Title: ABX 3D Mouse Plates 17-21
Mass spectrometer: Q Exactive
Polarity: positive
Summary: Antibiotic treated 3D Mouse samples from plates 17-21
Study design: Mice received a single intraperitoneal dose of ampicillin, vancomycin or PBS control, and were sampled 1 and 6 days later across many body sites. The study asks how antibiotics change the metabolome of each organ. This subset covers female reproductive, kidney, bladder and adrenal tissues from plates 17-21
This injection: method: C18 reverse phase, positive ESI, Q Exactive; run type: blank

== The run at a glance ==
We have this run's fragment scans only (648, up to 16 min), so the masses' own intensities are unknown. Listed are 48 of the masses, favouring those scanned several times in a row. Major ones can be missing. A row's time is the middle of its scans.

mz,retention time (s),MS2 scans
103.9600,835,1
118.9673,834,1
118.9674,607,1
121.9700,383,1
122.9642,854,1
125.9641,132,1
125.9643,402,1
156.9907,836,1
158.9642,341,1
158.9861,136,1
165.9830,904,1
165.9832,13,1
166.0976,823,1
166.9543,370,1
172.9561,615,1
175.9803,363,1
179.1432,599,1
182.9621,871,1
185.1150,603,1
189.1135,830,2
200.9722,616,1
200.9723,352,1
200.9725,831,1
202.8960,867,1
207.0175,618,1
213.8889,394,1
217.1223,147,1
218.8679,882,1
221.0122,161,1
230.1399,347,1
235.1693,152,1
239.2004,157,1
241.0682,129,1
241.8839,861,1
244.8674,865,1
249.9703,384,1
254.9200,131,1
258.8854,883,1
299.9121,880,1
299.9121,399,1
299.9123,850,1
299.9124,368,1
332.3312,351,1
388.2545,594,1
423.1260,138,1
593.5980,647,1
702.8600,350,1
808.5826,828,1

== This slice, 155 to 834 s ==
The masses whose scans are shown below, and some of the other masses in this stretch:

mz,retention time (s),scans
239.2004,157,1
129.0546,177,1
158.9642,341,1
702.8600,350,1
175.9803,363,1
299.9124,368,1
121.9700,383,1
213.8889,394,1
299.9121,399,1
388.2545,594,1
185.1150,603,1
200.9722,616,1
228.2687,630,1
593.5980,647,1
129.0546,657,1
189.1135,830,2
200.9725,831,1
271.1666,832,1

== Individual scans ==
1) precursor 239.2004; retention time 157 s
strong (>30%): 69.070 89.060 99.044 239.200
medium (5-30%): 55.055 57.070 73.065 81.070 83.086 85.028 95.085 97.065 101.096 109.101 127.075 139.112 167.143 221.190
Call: Ion formula C15H27O2+; adduct and structure open. (p = 1.00).
Peak formulas, by exact mass: 55.055 = C4H7+ loss of C11H20O2 | 57.070 = C4H9+ loss of C11H18O2 | 69.070 = C5H9+ loss of C10H18O2 | 73.065 = C4H9O+ loss of C11H18O | 81.070 = C6H9+ loss of C9H18O2 | 83.086 = C6H11+ loss of C9H16O2 | 85.028 = C4H5O2+ loss of C11H22 | 95.085 = C7H11+ loss of C8H16O2 | 97.065 = C6H9O+ loss of C9H18O | 99.044 = C5H7O2+ loss of C10H20 | 101.096 = C6H13O+ loss of C9H14O | 109.101 = C8H13+ loss of C7H14O2 | 127.075 = C7H11O2+ loss of C8H16 | 139.112 = C9H15O+ loss of C6H12O | 167.143 = C11H19O+ loss of C4H8O | 221.190 = C15H25O+ loss of H2O | 239.200 = precursor

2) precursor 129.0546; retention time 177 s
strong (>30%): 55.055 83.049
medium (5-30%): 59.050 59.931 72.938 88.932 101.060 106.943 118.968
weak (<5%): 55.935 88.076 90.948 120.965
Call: Ion formula C6H9O3+; adduct and structure open. Another ion of the same compound would help confirm this. (p = 0.97).
Peak formulas, by exact mass: 55.055 = C4H7+ loss of C2H2O3 | 59.050 = C3H7O+ loss of C3H2O2 | 83.049 = C5H7O+ loss of CH2O2 | 101.060 = C5H9O2+ loss of CO

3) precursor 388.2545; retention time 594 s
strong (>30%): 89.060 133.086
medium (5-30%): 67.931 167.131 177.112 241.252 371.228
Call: Octaethylene glycol, OCCOCCOCCOCCOCCOCCOCCOCCO or a close isomer (C16H34O9, [M+NH4]+). (p = 0.91).
Peak formulas, by exact mass: 89.060 = C4H9O2+ | 133.086 = C6H13O3+ | 177.112 = C8H17O4+ | 371.228 = C16H35O9+ loss of NH3
Structure candidates for C16H34O9 [M+NH4]+, most likely first: 45% Octaethylene glycol, OCCOCCOCCOCCOCCOCCOCCOCCO | 55% not listed

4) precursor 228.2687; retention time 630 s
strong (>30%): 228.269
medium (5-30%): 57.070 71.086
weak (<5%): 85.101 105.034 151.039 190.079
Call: Ion formula C15H34N+; adduct and structure open. (p = 0.98).
Peak formulas, by exact mass: 57.070 = C4H9+ loss of C11H25N | 71.086 = C5H11+ loss of C10H23N | 85.101 = C6H13+ loss of C9H21N | 228.269 = precursor

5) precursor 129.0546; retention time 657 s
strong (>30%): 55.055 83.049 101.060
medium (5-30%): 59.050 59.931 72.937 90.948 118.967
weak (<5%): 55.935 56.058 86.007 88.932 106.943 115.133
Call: Ion formula C6H9O3+; adduct and structure open. May be an in-source fragment. (p = 1.00).
Peak formulas, by exact mass: 55.055 = C4H7+ loss of C2H2O3 | 59.050 = C3H7O+ loss of C3H2O2 | 83.049 = C5H7O+ loss of CH2O2 | 101.060 = C5H9O2+ loss of CO

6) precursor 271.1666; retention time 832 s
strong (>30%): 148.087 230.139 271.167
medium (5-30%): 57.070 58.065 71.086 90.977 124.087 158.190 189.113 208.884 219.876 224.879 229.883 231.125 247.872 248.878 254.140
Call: Ion formula C14H19N6+; adduct and structure open. Another ion of the same compound would help confirm this. (p = 0.95).
Peak formulas, by exact mass: 57.070 = C4H9+ | 58.065 = C3H8N+ | 71.086 = C5H11+ | 124.087 = C6H10N3+ loss of C8H9N3 | 148.087 = C8H10N3+ loss of C6H9N3 | 189.113 = C10H13N4+ loss of C4H6N2 | 230.139 = C12H16N5+ loss of C2H3N | 254.140 = C14H16N5+ loss of NH3 | 271.167 = precursor

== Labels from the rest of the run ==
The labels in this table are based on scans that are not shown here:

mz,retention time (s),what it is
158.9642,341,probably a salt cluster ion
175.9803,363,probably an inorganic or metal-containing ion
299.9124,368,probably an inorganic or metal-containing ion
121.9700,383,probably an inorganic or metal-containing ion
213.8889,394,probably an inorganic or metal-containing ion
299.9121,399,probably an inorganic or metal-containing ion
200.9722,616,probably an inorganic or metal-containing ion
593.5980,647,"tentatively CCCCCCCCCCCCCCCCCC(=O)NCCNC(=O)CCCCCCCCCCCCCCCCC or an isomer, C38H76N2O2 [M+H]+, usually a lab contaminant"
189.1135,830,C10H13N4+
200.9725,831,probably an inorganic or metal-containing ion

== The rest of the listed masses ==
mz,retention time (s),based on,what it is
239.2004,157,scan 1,C15H27O2+
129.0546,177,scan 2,probably C6H9O3+
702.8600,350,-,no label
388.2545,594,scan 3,"Octaethylene glycol or an isomer, C16H34O9 [M+NH4]+, usually a lab contaminant"
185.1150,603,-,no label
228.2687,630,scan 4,C15H34N+
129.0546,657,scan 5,C6H9O3+
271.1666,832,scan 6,probably C14H19N6+